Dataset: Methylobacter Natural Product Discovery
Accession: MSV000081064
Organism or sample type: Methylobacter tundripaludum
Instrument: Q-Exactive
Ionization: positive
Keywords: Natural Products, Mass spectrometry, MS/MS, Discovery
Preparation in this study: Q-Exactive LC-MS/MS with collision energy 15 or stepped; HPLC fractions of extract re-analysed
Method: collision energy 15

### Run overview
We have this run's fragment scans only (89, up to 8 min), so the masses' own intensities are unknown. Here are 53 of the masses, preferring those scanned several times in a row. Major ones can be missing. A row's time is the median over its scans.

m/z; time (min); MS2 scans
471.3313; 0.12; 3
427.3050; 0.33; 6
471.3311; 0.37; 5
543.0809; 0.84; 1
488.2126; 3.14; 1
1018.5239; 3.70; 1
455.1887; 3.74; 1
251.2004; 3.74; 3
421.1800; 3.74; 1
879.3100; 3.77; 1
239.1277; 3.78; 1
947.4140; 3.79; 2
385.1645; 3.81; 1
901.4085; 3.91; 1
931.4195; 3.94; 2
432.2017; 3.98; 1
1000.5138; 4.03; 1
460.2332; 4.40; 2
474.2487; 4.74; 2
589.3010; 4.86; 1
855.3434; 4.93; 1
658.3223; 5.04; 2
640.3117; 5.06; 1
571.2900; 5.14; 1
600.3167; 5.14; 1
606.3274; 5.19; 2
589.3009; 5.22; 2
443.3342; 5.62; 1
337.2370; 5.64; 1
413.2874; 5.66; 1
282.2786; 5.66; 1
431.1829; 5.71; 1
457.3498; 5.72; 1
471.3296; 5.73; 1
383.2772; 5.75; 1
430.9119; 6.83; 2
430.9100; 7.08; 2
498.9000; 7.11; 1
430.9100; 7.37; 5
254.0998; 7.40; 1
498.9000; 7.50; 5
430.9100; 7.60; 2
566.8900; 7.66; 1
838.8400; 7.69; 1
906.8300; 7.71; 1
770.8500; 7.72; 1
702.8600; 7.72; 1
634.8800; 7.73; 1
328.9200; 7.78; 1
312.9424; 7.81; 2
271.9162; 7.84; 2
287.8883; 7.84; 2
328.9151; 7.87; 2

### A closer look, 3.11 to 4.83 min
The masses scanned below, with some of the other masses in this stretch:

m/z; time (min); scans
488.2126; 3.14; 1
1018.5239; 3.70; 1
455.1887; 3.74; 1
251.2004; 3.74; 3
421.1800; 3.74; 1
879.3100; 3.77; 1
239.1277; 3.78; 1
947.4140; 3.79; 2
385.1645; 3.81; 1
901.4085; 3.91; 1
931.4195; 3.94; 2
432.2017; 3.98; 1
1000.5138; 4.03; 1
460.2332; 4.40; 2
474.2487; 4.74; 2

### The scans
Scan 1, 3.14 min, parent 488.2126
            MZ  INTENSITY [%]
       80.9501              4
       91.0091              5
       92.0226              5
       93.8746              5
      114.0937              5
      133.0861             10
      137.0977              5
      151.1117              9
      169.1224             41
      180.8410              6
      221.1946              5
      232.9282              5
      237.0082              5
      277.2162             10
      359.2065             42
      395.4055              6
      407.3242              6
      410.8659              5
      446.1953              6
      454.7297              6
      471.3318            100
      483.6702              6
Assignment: Ion formula probably C22H34NO11+. This ion alone may not settle the call.

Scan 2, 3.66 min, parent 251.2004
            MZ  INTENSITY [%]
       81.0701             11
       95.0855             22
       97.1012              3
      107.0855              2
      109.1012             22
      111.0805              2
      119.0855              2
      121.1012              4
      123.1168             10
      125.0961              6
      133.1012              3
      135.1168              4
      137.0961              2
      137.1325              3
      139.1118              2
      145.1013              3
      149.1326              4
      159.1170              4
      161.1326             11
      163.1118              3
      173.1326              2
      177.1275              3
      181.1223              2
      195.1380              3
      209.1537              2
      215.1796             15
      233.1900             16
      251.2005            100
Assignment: Likely formula C16H26O2 ([M+H]+, ion C16H27O2+). Confidence 0.94.
Chance of each structure for C16H26O2 [M+H]+: Sclareolide, CC1(C)CCCC2(C)C1CCC1(C)OC(=O)CC12, p=22%; something else, p=78%
Peak formulas, by exact mass: 81.0701 C6H9+ loss of C10H18O2; 95.0855 C7H11+ loss of C9H16O2; 97.1012 C7H13+ loss of C9H14O2; 107.0855 C8H11+ loss of C8H16O2; 109.1012 C8H13+ loss of C8H14O2; 111.0805 C7H11O+ loss of C9H16O; 119.0855 C9H11+ loss of C7H16O2; 121.1012 C9H13+ loss of C7H14O2; 123.1168 C9H15+ loss of C7H12O2; 125.0961 C8H13O+ loss of C8H14O; 133.1012 C10H13+ loss of C6H14O2; 135.1168 C10H15+ loss of C6H12O2; 137.0961 C9H13O+ loss of C7H14O; 137.1325 C10H17+ loss of C6H10O2; 139.1118 C9H15O+ loss of C7H12O; 149.1326 C11H17+ loss of C5H10O2; 161.1326 C12H17+ loss of C4H10O2; 163.1118 C11H15O+ loss of C5H12O; 173.1326 C13H17+; 177.1275 C12H17O+ loss of C4H10O; 181.1223 C11H17O2+ loss of C5H10; 195.1380 C12H19O2+ loss of C4H8; 209.1537 C13H21O2+ loss of C3H6; 215.1796 C16H23+ loss of 2 H2O; 233.1900 C16H25O+ loss of H2O; 251.2005 C16H27O2+ precursor

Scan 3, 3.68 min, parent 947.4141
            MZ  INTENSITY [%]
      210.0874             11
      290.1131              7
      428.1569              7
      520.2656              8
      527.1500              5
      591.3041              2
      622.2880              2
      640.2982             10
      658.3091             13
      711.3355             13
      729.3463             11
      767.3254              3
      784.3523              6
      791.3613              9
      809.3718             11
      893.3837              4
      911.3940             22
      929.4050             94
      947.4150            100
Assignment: Ion formula probably C46H59N8O14+. This scan alone may not settle the call. Confidence 0.81.
Peak formulas, by exact mass: 210.0874 C9H12N3O3+; 290.1131 C14H16N3O4+; 911.3940 C46H55N8O12+ loss of 2 H2O; 929.4050 C46H57N8O13+ loss of H2O; 947.4150 C46H59N8O14+ precursor

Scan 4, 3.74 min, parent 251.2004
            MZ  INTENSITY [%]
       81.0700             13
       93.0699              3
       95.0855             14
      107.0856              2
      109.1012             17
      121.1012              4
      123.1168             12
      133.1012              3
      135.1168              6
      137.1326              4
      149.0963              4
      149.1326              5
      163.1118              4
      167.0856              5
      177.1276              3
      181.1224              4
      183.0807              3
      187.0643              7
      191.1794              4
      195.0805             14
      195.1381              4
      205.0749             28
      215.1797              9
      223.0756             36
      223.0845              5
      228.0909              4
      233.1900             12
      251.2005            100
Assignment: Ion formula C16H27O2+; adduct and structure open. Confidence 1.00.
Peak formulas, by exact mass: 81.0700 C6H9+ loss of C10H18O2; 93.0699 C7H9+ loss of C9H18O2; 95.0855 C7H11+ loss of C9H16O2; 107.0856 C8H11+ loss of C8H16O2; 109.1012 C8H13+ loss of C8H14O2; 121.1012 C9H13+ loss of C7H14O2; 123.1168 C9H15+ loss of C7H12O2; 133.1012 C10H13+ loss of C6H14O2; 135.1168 C10H15+ loss of C6H12O2; 137.1326 C10H17+ loss of C6H10O2; 149.0963 C10H13O+ loss of C6H14O; 149.1326 C11H17+ loss of C5H10O2; 163.1118 C11H15O+ loss of C5H12O; 177.1276 C12H17O+ loss of C4H10O; 181.1224 C11H17O2+ loss of C5H10; 191.1794 C14H23+ loss of C2H4O2; 195.1381 C12H19O2+ loss of C4H8; 215.1797 C16H23+ loss of 2 H2O; 233.1900 C16H25O+ loss of H2O; 251.2005 C16H27O2+ precursor

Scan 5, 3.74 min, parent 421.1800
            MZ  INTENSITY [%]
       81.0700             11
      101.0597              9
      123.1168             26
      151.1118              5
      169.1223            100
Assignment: Ranked ion formulas (unconfirmed): C29H25O3+, score 0.59; C17H29N2O10+, score 0.29; C21H29N2O5S+, score 0.10. Under C29H25O3+: assigned ions: 151.1118 C10H15O+, 123.1168 C9H15+, 101.0597 C5H9O2+, 81.0700 C6H9+.

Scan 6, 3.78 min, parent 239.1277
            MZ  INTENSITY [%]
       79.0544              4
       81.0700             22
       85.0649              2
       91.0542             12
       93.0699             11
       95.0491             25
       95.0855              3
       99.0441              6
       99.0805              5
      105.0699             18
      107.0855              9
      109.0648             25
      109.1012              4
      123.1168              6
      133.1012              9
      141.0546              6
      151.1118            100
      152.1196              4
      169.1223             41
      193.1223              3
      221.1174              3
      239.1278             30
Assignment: Likely formula C13H18O4 ([M+H]+, ion C13H19O4+). Confidence 0.70.
Peak formulas, by exact mass: 79.0544 C6H7+ loss of C7H12O4; 81.0700 C6H9+ loss of C7H10O4; 91.0542 C7H7+ loss of C6H12O4; 93.0699 C7H9+ loss of C6H10O4; 95.0491 C6H7O+ loss of C7H12O3; 99.0441 C5H7O2+ loss of C8H12O2; 99.0805 C6H11O+ loss of C7H8O3; 105.0699 C8H9+ loss of C5H10O4; 107.0855 C8H11+ loss of C5H8O4; 109.0648 C7H9O+ loss of C6H10O3; 109.1012 C8H13+ loss of C5H6O4; 123.1168 C9H15+ loss of C4H4O4; 133.1012 C10H13+ loss of C3H6O4; 141.0546 C7H9O3+ loss of C6H10O; 151.1118 C10H15O+ loss of C3H4O3; 169.1223 C10H17O2+ loss of C3H2O2; 239.1278 C13H19O4+ precursor

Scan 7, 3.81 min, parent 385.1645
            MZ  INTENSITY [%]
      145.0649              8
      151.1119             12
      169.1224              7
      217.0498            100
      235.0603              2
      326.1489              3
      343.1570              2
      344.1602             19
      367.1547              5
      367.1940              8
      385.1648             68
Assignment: Ion formula C22H25O6+; adduct and structure open. Confidence 0.94.
Peak formulas, by exact mass: 145.0649 C10H9O+; 151.1119 C10H15O+; 169.1224 C10H17O2+; 217.0498 C12H9O4+ loss of C10H16O2; 344.1602 C20H24O5+•; 367.1547 C22H23O5+ loss of H2O; 385.1648 C22H25O6+ precursor

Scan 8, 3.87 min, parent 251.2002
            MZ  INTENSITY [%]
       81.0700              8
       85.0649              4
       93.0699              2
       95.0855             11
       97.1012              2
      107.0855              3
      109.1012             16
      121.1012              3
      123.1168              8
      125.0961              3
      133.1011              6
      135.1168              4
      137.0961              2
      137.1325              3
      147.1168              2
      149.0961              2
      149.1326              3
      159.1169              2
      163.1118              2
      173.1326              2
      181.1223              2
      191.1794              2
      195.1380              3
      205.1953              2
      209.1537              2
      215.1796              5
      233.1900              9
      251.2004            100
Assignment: Ion formula C16H27O2+; adduct and structure open. Confidence 1.00. Class: Fatty Acyls.
Peak formulas, by exact mass: 81.0700 C6H9+ loss of C10H18O2; 85.0649 C5H9O+ loss of C11H18O; 93.0699 C7H9+ loss of C9H18O2; 95.0855 C7H11+ loss of C9H16O2; 97.1012 C7H13+ loss of C9H14O2; 107.0855 C8H11+ loss of C8H16O2; 109.1012 C8H13+ loss of C8H14O2; 121.1012 C9H13+ loss of C7H14O2; 123.1168 C9H15+ loss of C7H12O2; 125.0961 C8H13O+ loss of C8H14O; 133.1011 C10H13+ loss of C6H14O2; 135.1168 C10H15+ loss of C6H12O2; 137.0961 C9H13O+ loss of C7H14O; 137.1325 C10H17+ loss of C6H10O2; 147.1168 C11H15+ loss of C5H12O2; 149.0961 C10H13O+ loss of C6H14O; 149.1326 C11H17+ loss of C5H10O2; 163.1118 C11H15O+ loss of C5H12O; 173.1326 C13H17+; 181.1223 C11H17O2+ loss of C5H10; 191.1794 C14H23+ loss of C2H4O2; 195.1380 C12H19O2+ loss of C4H8; 205.1953 C15H25+ loss of CH2O2; 209.1537 C13H21O2+ loss of C3H6; 215.1796 C16H23+ loss of 2 H2O; 233.1900 C16H25O+ loss of H2O; 251.2004 C16H27O2+ precursor

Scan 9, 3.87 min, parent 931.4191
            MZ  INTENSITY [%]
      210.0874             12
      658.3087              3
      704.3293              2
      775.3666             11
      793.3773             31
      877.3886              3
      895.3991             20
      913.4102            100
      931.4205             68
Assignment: Mass differences fit H2O to 913.4102, 2 H2O to 895.3991.

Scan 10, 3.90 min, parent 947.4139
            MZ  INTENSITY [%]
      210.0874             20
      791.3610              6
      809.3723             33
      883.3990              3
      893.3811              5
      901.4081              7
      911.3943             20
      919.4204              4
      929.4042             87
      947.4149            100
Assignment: Likely formula C46H58N8O14 ([M+H]+, ion C46H59N8O14+). Confidence 0.73.
Peak formulas, by exact mass: 210.0874 C9H12N3O3+; 893.3811 C46H53N8O11+ loss of 3 H2O; 901.4081 C45H57N8O12+ loss of CH2O2; 911.3943 C46H55N8O12+ loss of 2 H2O; 919.4204 C45H59N8O13+ loss of CO; 929.4042 C46H57N8O13+ loss of H2O; 947.4149 C46H59N8O14+ precursor

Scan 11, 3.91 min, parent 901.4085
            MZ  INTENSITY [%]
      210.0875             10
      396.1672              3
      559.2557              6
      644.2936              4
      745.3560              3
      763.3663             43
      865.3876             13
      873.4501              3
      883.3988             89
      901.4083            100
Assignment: Tentatively CC(C=CC=CC=Cc1ccccc1)C(O)C(O)C1NC(=O)CC(O)CNC(=O)CNC(=O)C(Cc2c[nH]c3ccccc23)NC(=O)CN(C)C(=O)CC2(O)NC(=O)CC2NC(=O)C1O or a related isomer (C45H56N8O12, [M+H]+). Confidence 0.50.
Chance of each structure for C45H56N8O12 [M+H]+: CC(C=CC=CC=Cc1ccccc1)C(O)C(O)C1NC(=O)CC(O)CNC(=O)CNC(=O)C(Cc2c[nH]c3ccccc23)NC(=O)CN(C)C(=O)CC2(O)NC(=O)CC2NC(=O)C1O, p=40%; something else, p=60%
Peak formulas, by exact mass: 210.0875 C9H12N3O3+; 865.3876 C45H53N8O10+ loss of 2 H2O; 883.3988 C45H55N8O11+ loss of H2O; 901.4083 C45H57N8O12+ precursor

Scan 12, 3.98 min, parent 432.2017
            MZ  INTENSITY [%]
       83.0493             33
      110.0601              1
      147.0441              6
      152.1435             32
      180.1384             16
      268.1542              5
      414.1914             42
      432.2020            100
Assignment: The ion is best explained as C23H30NO7+.
Peak formulas, by exact mass: 83.0493 C5H7O+; 147.0441 C9H7O2+; 152.1435 C10H18N+; 180.1384 C11H18NO+; 268.1542 C14H22NO4+ loss of C9H8O3; 414.1914 C23H28NO6+ loss of H2O; 432.2020 C23H30NO7+ precursor

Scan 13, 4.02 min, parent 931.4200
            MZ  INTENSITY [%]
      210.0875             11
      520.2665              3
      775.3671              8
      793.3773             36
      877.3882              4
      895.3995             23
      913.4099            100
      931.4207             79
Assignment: Mass differences fit H2O to 913.4099, 2 H2O to 895.3995.

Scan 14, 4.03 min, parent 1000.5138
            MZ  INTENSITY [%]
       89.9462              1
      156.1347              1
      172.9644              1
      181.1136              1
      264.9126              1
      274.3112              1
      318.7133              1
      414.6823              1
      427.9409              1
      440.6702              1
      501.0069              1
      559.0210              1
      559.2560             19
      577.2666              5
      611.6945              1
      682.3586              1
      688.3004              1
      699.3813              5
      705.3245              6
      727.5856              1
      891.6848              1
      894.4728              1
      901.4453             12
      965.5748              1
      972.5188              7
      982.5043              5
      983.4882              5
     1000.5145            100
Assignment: Ion formula probably C51H70N9O12+. Confidence 0.53.
Peak formulas, by exact mass: 901.4453 C46H61N8O11+ loss of C5H9NO; 972.5188 C50H70N9O11+ loss of CO; 982.5043 C51H68N9O11+ loss of H2O; 983.4882 C51H67N8O12+ loss of NH3; 1000.5145 C51H70N9O12+ precursor

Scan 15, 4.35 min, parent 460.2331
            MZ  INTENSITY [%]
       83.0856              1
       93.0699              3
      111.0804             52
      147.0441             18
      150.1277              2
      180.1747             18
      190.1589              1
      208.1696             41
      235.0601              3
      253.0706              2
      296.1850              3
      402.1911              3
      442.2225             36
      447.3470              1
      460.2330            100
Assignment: Formula C25H33NO7 ([M+H]+), rings plus double bonds: 10. No structure assigned.
Peak formulas, by exact mass: 93.0699 C7H9+; 111.0804 C7H11O+; 147.0441 C9H7O2+; 180.1747 C12H22N+; 208.1696 C13H22NO+; 235.0601 C12H11O5+; 296.1850 C16H26NO4+ loss of C9H8O3; 402.1911 C22H28NO6+ loss of C3H6O; 442.2225 C25H32NO6+ loss of H2O; 460.2330 C25H34NO7+ precursor

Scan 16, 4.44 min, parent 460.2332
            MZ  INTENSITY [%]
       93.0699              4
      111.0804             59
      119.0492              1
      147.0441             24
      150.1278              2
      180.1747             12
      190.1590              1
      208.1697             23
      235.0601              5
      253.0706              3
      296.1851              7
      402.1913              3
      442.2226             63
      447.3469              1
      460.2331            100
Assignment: Formula C25H33NO7 ([M+H]+), rings plus double bonds: 10. No structure assigned.
Peak formulas, by exact mass: 93.0699 C7H9+; 111.0804 C7H11O+; 147.0441 C9H7O2+; 180.1747 C12H22N+; 208.1697 C13H22NO+; 235.0601 C12H11O5+; 253.0706 C12H13O6+; 296.1851 C16H26NO4+ loss of C9H8O3; 402.1913 C22H28NO6+ loss of C3H6O; 442.2226 C25H32NO6+ loss of H2O; 460.2331 C25H34NO7+ precursor

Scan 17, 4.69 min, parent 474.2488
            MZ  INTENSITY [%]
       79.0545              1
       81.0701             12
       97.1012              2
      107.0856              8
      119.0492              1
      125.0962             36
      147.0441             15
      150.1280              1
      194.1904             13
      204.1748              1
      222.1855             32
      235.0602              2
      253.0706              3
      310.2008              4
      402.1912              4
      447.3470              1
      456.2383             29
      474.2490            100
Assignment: Likely formula C26H35NO7 ([M+H]+, ion C26H36NO7+). Confidence 0.74.
Peak formulas, by exact mass: 81.0701 C6H9+; 97.1012 C7H13+; 107.0856 C8H11+; 125.0962 C8H13O+; 147.0441 C9H7O2+; 194.1904 C13H24N+; 222.1855 C14H24NO+; 235.0602 C12H11O5+; 253.0706 C12H13O6+; 310.2008 C17H28NO4+ loss of C9H8O3; 402.1912 C22H28NO6+ loss of C4H8O; 456.2383 C26H34NO6+ loss of H2O; 474.2490 C26H36NO7+ precursor

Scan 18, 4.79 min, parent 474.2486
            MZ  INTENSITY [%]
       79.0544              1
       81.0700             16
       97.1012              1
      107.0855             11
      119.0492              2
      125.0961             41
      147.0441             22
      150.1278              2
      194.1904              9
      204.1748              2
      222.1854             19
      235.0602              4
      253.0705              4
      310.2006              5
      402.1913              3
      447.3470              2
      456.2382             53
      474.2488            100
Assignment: Likely formula C26H35NO7 ([M+H]+, ion C26H36NO7+). Confidence 0.73.
Peak formulas, by exact mass: 81.0700 C6H9+; 107.0855 C8H11+; 125.0961 C8H13O+; 147.0441 C9H7O2+; 194.1904 C13H24N+; 222.1854 C14H24NO+; 235.0602 C12H11O5+; 253.0705 C12H13O6+; 310.2006 C17H28NO4+ loss of C9H8O3; 402.1913 C22H28NO6+ loss of C4H8O; 456.2382 C26H34NO6+ loss of H2O; 474.2488 C26H36NO7+ precursor

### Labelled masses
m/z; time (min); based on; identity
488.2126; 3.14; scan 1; tentatively C22H34NO11+
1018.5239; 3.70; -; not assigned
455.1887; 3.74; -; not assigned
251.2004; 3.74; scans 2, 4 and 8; probably C16H26O2 [M+H]+
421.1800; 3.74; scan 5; not assigned
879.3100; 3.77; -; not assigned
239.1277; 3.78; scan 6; probably C13H18O4 [M+H]+
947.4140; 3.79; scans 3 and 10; probably C46H58N8O14 [M+H]+
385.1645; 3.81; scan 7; C22H25O6+
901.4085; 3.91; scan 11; tentatively CC(C=CC=CC=Cc1ccccc1)C(O)C(O)C1NC(=O)CC(O)CNC(=O)CNC(=O)C(Cc2c[nH]c3ccccc23)NC(=O)CN(C)C(=O)CC2(O)NC(=O)CC2NC(=O)C1O or an isomer, C45H56N8O12 [M+H]+
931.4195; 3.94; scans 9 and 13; not assigned
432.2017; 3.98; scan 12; C23H30NO7+
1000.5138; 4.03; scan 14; tentatively C51H70N9O12+
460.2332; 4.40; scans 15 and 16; probably C25H33NO7 [M+H]+
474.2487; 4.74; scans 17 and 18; probably C26H35NO7 [M+H]+